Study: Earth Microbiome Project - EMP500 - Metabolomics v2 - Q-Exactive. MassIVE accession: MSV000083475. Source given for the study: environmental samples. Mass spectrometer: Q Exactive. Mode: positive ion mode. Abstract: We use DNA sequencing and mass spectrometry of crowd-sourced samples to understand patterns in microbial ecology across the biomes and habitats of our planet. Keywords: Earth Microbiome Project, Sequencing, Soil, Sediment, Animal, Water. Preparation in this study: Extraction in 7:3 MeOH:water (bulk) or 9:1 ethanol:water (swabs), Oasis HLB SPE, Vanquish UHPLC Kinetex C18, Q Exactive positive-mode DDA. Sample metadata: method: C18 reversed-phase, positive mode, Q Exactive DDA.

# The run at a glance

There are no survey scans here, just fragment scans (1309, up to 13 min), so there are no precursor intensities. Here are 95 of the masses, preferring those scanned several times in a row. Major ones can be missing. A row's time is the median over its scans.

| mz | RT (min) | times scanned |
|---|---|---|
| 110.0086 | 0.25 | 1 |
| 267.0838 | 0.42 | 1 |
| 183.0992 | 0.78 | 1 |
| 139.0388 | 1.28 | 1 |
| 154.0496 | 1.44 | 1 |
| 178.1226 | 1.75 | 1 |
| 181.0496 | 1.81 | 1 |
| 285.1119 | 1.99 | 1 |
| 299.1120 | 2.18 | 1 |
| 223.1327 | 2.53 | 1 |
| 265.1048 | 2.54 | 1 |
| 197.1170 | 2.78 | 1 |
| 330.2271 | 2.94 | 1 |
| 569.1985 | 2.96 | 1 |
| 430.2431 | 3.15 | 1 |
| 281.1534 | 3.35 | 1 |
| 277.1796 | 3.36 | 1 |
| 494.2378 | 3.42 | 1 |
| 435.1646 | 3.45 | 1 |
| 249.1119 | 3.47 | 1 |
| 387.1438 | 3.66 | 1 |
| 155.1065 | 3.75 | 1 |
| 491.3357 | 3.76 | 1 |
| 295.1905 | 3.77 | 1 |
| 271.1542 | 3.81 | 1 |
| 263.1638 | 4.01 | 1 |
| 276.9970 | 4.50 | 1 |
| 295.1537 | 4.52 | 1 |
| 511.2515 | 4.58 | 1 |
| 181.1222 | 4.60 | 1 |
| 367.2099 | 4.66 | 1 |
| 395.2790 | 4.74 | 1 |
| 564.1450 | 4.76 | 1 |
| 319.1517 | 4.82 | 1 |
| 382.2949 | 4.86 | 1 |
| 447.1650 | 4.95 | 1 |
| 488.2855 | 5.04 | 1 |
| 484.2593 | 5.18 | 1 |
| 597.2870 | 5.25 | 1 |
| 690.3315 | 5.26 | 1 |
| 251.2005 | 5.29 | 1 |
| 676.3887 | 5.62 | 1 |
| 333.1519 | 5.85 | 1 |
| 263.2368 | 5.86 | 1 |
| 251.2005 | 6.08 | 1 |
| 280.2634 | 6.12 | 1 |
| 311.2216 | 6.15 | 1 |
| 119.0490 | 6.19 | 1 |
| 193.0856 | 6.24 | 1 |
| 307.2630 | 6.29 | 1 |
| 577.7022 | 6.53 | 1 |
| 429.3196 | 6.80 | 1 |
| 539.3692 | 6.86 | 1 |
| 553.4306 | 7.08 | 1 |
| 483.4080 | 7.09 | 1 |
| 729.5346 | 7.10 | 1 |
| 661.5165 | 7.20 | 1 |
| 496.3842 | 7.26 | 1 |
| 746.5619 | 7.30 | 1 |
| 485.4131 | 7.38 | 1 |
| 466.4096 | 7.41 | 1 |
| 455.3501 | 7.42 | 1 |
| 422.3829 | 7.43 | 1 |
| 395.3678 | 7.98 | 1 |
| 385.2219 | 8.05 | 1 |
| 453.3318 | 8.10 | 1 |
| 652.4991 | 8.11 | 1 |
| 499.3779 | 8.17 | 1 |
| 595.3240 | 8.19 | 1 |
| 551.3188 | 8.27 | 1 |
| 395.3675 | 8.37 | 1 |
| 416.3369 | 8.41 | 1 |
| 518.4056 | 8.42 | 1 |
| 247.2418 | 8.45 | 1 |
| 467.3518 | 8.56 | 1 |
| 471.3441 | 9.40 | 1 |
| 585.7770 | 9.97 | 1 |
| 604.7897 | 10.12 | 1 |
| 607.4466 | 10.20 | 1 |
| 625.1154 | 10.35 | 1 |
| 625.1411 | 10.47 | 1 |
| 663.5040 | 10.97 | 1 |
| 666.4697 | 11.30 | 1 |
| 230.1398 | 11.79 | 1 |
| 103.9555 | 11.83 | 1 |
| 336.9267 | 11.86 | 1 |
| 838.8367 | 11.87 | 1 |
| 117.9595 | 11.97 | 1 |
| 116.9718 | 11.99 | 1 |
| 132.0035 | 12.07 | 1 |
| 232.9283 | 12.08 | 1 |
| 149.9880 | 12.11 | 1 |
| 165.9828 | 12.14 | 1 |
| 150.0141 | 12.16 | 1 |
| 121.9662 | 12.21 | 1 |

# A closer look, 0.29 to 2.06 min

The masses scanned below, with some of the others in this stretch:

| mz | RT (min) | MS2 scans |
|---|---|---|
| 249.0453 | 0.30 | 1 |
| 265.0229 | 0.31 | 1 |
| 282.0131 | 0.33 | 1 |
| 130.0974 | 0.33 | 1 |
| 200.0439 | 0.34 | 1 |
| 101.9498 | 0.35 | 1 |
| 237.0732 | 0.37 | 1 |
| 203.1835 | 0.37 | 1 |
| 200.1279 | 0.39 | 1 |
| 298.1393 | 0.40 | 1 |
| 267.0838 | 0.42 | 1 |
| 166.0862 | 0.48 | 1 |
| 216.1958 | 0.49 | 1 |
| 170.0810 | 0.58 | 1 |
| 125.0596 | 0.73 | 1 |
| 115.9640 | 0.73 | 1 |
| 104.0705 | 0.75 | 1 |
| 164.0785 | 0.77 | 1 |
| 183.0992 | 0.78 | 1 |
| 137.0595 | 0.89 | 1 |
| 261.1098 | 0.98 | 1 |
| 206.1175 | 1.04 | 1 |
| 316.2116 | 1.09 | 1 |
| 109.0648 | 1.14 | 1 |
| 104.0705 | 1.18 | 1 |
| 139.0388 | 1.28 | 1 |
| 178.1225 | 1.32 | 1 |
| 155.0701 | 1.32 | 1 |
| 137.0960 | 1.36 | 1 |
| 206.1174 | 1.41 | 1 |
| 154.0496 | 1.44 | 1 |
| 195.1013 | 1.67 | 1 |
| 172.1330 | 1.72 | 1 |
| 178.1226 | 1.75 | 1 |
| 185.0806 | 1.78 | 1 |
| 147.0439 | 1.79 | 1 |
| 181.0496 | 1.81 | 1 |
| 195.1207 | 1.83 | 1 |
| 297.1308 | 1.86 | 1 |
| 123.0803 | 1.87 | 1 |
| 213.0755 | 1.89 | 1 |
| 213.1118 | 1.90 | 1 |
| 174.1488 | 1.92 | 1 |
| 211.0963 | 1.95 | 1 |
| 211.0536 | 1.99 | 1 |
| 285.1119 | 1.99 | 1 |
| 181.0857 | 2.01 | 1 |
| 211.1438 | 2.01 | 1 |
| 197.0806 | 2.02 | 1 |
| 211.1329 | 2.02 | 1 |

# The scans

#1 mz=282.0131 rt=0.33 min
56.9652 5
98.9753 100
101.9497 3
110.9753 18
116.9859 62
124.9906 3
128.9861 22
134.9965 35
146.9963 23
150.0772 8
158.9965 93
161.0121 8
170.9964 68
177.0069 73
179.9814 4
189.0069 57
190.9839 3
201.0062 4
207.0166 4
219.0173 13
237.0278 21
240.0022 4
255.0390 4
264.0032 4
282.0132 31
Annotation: Reads as calcium adduct ion (CaC6H12NO9+). (p = 0.80)

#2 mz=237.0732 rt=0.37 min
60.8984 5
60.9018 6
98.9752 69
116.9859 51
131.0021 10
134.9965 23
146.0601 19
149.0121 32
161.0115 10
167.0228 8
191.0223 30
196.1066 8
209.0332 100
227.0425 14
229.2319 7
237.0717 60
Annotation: Composition C10H14NaO5+; not identified further. Another ion of the same compound would help confirm this. Some main peaks are unassigned, so the spectrum may be mixed.

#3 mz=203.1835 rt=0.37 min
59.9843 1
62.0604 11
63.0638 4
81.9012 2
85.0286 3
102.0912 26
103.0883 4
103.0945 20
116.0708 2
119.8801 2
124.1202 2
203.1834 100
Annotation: Likely 4-Hydroxy-1-(2-hydroxyethyl)-2,2,6,6-tetramethylpiperidine, CC1(C)CC(O)CC(C)(C)N1CCO (C11H23NO2, [M+H]+). (p = 0.73) Class: Piperidines. What was isolated is the M+1 isotope of that ion.

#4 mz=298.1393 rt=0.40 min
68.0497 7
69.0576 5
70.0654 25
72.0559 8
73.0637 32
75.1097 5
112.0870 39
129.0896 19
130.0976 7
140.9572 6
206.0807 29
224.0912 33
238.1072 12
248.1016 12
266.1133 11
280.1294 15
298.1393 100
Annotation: Composition C13H20N3O5+; not identified further. (p = 0.98).
Peaks: 68.0497: C4H6N+ | 70.0654: C4H8N+ | 112.0870: C5H10N3+ | 130.0976: C5H12N3O+ | 206.0807: C11H12NO3+ | 224.0912: C11H14NO4+ | 238.1072: C12H16NO4+ | 266.1133: C12H16N3O4+ | 280.1294: C13H18N3O4+ | 298.1393: C13H20N3O5+ (precursor)

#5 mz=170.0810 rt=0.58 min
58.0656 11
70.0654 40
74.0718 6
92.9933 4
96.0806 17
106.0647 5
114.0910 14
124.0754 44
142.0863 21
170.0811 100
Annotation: Composition C8H12NO3+; not identified further. (p = 1.00).
Peaks: 58.0656: C3H8N+ | 70.0654: C4H8N+ | 96.0806: C6H10N+ | 106.0647: C7H8N+ | 114.0910: C6H12NO+ | 124.0754: C7H10NO+ | 142.0863: C7H12NO2+ | 170.0811: C8H12NO3+ (precursor)
Possible structures for C8H11NO3 [M+H]+ (probability): CC1OC(=O)C2CCCN2C1=O, p=0.13 | not listed, p=0.87

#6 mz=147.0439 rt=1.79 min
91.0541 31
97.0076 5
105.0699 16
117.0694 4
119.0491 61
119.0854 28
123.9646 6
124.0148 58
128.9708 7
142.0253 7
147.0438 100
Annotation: Composition C9H7O2+; not identified further.

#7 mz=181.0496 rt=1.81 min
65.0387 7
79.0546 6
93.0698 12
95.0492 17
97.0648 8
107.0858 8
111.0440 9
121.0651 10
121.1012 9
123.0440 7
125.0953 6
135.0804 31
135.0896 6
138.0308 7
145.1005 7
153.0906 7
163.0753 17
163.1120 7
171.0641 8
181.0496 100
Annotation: Composition C9H9O4+; not identified further.

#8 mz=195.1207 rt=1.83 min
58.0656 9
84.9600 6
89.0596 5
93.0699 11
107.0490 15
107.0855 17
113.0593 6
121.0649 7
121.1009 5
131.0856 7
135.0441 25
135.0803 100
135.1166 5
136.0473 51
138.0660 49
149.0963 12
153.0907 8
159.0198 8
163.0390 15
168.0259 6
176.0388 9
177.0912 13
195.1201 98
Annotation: Neutral losses: C3H9N to 136.0473. Low-mass fragments fit 107.0855 C8H11+, 93.0699 C7H9+.

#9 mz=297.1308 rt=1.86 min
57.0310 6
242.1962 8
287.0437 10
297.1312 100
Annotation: Best ion formula, uncertain: C13H22NaO6+. This scan alone may not settle the call.

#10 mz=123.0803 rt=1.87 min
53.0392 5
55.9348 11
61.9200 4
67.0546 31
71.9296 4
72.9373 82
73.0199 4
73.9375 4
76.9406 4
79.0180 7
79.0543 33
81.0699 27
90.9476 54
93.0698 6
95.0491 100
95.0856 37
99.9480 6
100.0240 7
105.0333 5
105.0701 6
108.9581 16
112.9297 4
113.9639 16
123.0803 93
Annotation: C8H11O+; most likely C8H10O as [M+H]+. No structure assigned. (p = 0.83).
Peaks: 53.0392: C4H5+ | 67.0546: C5H7+ | 79.0180: C5H3O+ | 79.0543: C6H7+ | 81.0699: C6H9+ | 93.0698: C7H9+ | 95.0491: C6H7O+ | 95.0856: C7H11+ | 105.0701: C8H9+ | 123.0803: C8H11O+ (precursor)
Possible structures for C8H10O [M+H]+ (probability): 2-Methylbenzyl alcohol, Cc1ccccc1CO, p=0.05 | 3-methylbenzyl alcohol, Cc1cccc(CO)c1, p=0.04 | 4-Ethylphenol, CCc1ccc(O)cc1, p=0.04 | 1-Phenylethanol, CC(O)c1ccccc1, p=0.04 | 4-Methylbenzyl alcohol, Cc1ccc(CO)cc1, p=0.03 | not listed, p=0.80

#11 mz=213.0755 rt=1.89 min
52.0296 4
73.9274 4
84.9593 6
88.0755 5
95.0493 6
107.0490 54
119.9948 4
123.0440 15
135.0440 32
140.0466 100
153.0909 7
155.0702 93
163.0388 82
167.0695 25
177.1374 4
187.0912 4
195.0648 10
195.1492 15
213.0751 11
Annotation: Likely Danielone, COc1cc(C(=O)CO)cc(OC)c1O (C10H12O5, [M+H]+). (p = 0.75). Class: Organooxygen compounds.
Peaks: 95.0493: C6H7O+ | 107.0490: C7H7O+ | 123.0440: C7H7O2+ | 135.0440: C8H7O2+ methylenedioxybenzyl or methoxybenzoyl | 140.0466: C7H8O3+• | 155.0702: C8H11O3+ from *c1cc(OC)c(O)c(OC)c1 | 163.0388: C9H7O3+ | 167.0695: C9H11O3+ | 195.0648: C10H11O4+ | 213.0751: C10H13O5+ (precursor)
Possible structures for C10H12O5 [M+H]+ (probability): Danielone, COc1cc(C(=O)CO)cc(OC)c1O, p=0.75 | not listed, p=0.25

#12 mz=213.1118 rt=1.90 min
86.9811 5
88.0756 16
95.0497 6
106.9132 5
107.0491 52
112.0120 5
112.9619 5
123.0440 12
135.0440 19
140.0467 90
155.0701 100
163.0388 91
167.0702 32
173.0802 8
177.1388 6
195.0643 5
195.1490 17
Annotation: Best ion formula, uncertain: C11H17O4+. Another ion of the same compound would help confirm this. (p = 0.90).
Peaks: 95.0497: C6H7O+ | 107.0491: C7H7O+ | 123.0440: C7H7O2+ | 135.0440: C8H7O2+ | 140.0467: C7H8O3+• | 155.0701: C8H11O3+ | 167.0702: C9H11O3+ | 173.0802: C8H13O4+

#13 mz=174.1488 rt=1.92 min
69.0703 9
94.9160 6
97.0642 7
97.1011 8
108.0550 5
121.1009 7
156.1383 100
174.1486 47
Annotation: Tentatively 9-aminononanoic acid, NCCCCCCCCC(=O)O (C9H19NO2, [M+H]+). (p = 0.64).
Peaks: 69.0703: C5H9+ | 97.0642: C6H9O+ | 97.1011: C7H13+ | 121.1009: C9H13+ | 156.1383: C9H18NO+ | 174.1486: C9H20NO2+ (precursor)
Possible structures for C9H19NO2 [M+H]+ (probability): 9-aminononanoic acid, NCCCCCCCCC(=O)O, p=0.64 | not listed, p=0.36

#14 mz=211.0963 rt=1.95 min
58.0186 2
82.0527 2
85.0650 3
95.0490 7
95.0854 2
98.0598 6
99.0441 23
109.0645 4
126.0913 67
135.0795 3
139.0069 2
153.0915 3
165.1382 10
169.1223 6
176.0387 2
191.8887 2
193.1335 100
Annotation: Best ion formula, uncertain: C11H15O4+. Another ion of the same compound would help confirm this.

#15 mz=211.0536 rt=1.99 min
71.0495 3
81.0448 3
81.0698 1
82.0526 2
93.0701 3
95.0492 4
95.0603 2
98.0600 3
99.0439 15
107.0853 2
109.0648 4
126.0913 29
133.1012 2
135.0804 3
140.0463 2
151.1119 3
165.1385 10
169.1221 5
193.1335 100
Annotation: Low-mass fragments fit 99.0439 C5H7O2+.

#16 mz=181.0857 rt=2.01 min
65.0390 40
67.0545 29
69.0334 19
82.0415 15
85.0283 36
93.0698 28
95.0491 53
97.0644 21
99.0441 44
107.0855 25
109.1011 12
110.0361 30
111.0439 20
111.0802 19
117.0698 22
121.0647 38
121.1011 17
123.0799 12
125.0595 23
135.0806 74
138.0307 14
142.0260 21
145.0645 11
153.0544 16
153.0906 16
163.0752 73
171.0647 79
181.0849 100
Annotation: Composition C10H13O3+; not identified further. (p = 1.00).
Peaks: 65.0390: C5H5+ | 67.0545: C5H7+ | 69.0334: C4H5O+ | 85.0283: C4H5O2+ | 93.0698: C7H9+ | 95.0491: C6H7O+ | 97.0644: C6H9O+ | 99.0441: C5H7O2+ | 107.0855: C8H11+ | 109.1011: C8H13+ | 110.0361: C6H6O2+• | 111.0439: C6H7O2+ | 111.0802: C7H11O+ | 117.0698: C9H9+ | 121.0647: C8H9O+ | 123.0799: C8H11O+ | 125.0595: C7H9O2+ | 135.0806: C9H11O+ | 138.0307: C7H6O3+• | 145.0645: C10H9O+ | 153.0544: C8H9O3+ | 153.0906: C9H13O2+ | 163.0752: C10H11O2+ | 181.0849: C10H13O3+ (precursor)

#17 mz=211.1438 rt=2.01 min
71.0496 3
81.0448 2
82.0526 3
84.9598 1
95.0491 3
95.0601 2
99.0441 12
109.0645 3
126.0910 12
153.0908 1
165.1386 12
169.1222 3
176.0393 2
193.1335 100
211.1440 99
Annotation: Tentatively 8-(1H-imidazol-5-yl)octanoic acid, O=C(O)CCCCCCCc1cnc[nH]1 (C11H18N2O2, [M+H]+). (p = 0.52).
Peaks: 99.0441: C5H7O2+ | 126.0910: C7H12NO+ | 165.1386: C10H17N2+ | 193.1335: C11H17N2O+ | 211.1440: C11H19N2O2+ (precursor)
Possible structures for C11H18N2O2 [M+H]+ (probability): 8-(1H-imidazol-5-yl)octanoic acid, O=C(O)CCCCCCCc1cnc[nH]1, p=0.52 | not listed, p=0.48

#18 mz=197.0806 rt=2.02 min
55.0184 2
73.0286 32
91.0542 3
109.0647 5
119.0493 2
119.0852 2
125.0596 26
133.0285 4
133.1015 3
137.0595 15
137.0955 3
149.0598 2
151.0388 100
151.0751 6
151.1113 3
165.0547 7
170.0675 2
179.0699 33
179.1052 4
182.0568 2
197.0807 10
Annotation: Tentatively beta-Hydroxypropiovanillone, COc1cc(C(=O)CCO)ccc1O (C10H12O4, [M+H]+). (p = 0.57). Class: Organooxygen compounds.
Peaks: 73.0286: C3H5O2+ | 109.0647: C7H9O+ | 125.0596: C7H9O2+ | 133.0285: C8H5O2+ | 137.0595: C8H9O2+ | 151.0388: C8H7O3+ | 151.0751: C9H11O2+ | 165.0547: C9H9O3+ | 179.0699: C10H11O3+ | 197.0807: C10H13O4+ (precursor)
Possible structures for C10H12O4 [M+H]+ (probability): beta-Hydroxypropiovanillone, COc1cc(C(=O)CCO)ccc1O, p=0.57 | 3-hydroxy-1-(3-hydroxy-4-methoxyphenyl)propan-1-one, COc1ccc(C(=O)CCO)cc1O, p=0.03 | not listed, p=0.40

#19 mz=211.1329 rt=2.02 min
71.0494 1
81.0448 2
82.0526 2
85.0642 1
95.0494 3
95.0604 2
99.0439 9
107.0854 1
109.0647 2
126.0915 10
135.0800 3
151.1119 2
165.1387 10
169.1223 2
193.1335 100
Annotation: Composition C12H19O3+; not identified further. This scan alone may not settle the call. Some main peaks are unassigned, so the spectrum may be mixed.

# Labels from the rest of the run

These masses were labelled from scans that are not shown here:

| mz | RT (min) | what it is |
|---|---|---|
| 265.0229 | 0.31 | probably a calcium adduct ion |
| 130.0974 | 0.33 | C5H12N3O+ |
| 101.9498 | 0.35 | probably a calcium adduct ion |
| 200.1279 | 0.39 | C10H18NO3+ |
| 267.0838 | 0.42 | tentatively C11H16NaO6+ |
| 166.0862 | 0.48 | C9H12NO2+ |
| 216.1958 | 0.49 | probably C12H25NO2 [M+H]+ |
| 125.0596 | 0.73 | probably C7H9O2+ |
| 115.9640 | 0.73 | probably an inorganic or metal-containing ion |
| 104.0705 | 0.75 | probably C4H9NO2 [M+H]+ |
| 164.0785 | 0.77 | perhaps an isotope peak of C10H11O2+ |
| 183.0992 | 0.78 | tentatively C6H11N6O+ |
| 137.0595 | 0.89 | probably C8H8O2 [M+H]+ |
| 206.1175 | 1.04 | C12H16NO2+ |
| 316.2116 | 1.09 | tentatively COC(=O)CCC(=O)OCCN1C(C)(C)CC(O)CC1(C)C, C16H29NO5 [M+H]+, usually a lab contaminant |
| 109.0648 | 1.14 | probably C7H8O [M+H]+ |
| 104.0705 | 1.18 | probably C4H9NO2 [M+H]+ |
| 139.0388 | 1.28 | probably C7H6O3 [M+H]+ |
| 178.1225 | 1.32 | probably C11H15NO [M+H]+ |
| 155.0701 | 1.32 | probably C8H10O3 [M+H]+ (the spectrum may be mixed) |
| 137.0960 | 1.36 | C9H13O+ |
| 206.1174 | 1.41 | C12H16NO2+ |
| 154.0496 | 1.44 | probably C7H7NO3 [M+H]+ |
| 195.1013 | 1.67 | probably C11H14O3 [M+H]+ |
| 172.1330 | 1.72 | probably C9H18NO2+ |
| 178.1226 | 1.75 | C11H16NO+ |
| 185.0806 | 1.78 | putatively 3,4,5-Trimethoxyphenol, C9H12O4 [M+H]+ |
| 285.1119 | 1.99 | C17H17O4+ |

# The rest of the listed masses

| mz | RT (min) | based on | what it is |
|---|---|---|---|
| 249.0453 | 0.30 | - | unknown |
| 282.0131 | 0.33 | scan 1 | probably a calcium adduct ion |
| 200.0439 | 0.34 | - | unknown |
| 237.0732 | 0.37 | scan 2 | probably C10H14NaO5+ (the spectrum may be mixed) |
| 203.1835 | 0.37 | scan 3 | perhaps an isotope peak of C11H24NO2+ |
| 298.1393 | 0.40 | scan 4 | C13H20N3O5+ |
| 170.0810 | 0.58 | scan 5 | C8H12NO3+ |
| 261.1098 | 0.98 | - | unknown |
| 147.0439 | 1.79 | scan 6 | probably C9H7O2+ |
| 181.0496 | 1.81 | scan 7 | probably C9H9O4+ |
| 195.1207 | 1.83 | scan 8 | unknown |
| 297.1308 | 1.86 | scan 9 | tentatively C13H22NaO6+ |
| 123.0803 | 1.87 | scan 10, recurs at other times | probably C8H10O [M+H]+ (perhaps background, or a peak's tail) |
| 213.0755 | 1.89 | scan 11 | likely Danielone, C10H12O5 [M+H]+ |
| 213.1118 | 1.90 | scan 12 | tentatively C11H17O4+ |
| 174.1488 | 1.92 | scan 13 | tentatively 9-aminononanoic acid, C9H19NO2 [M+H]+ |
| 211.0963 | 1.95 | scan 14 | tentatively C11H15O4+ |
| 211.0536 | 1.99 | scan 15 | unknown |
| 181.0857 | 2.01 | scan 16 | C10H13O3+ |
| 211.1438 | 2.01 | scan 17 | tentatively 8-(1H-imidazol-5-yl)octanoic acid, C11H18N2O2 [M+H]+ |
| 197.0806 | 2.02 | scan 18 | tentatively beta-Hydroxypropiovanillone, C10H12O4 [M+H]+ |
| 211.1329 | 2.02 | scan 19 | probably C12H19O3+ (the spectrum may be mixed) |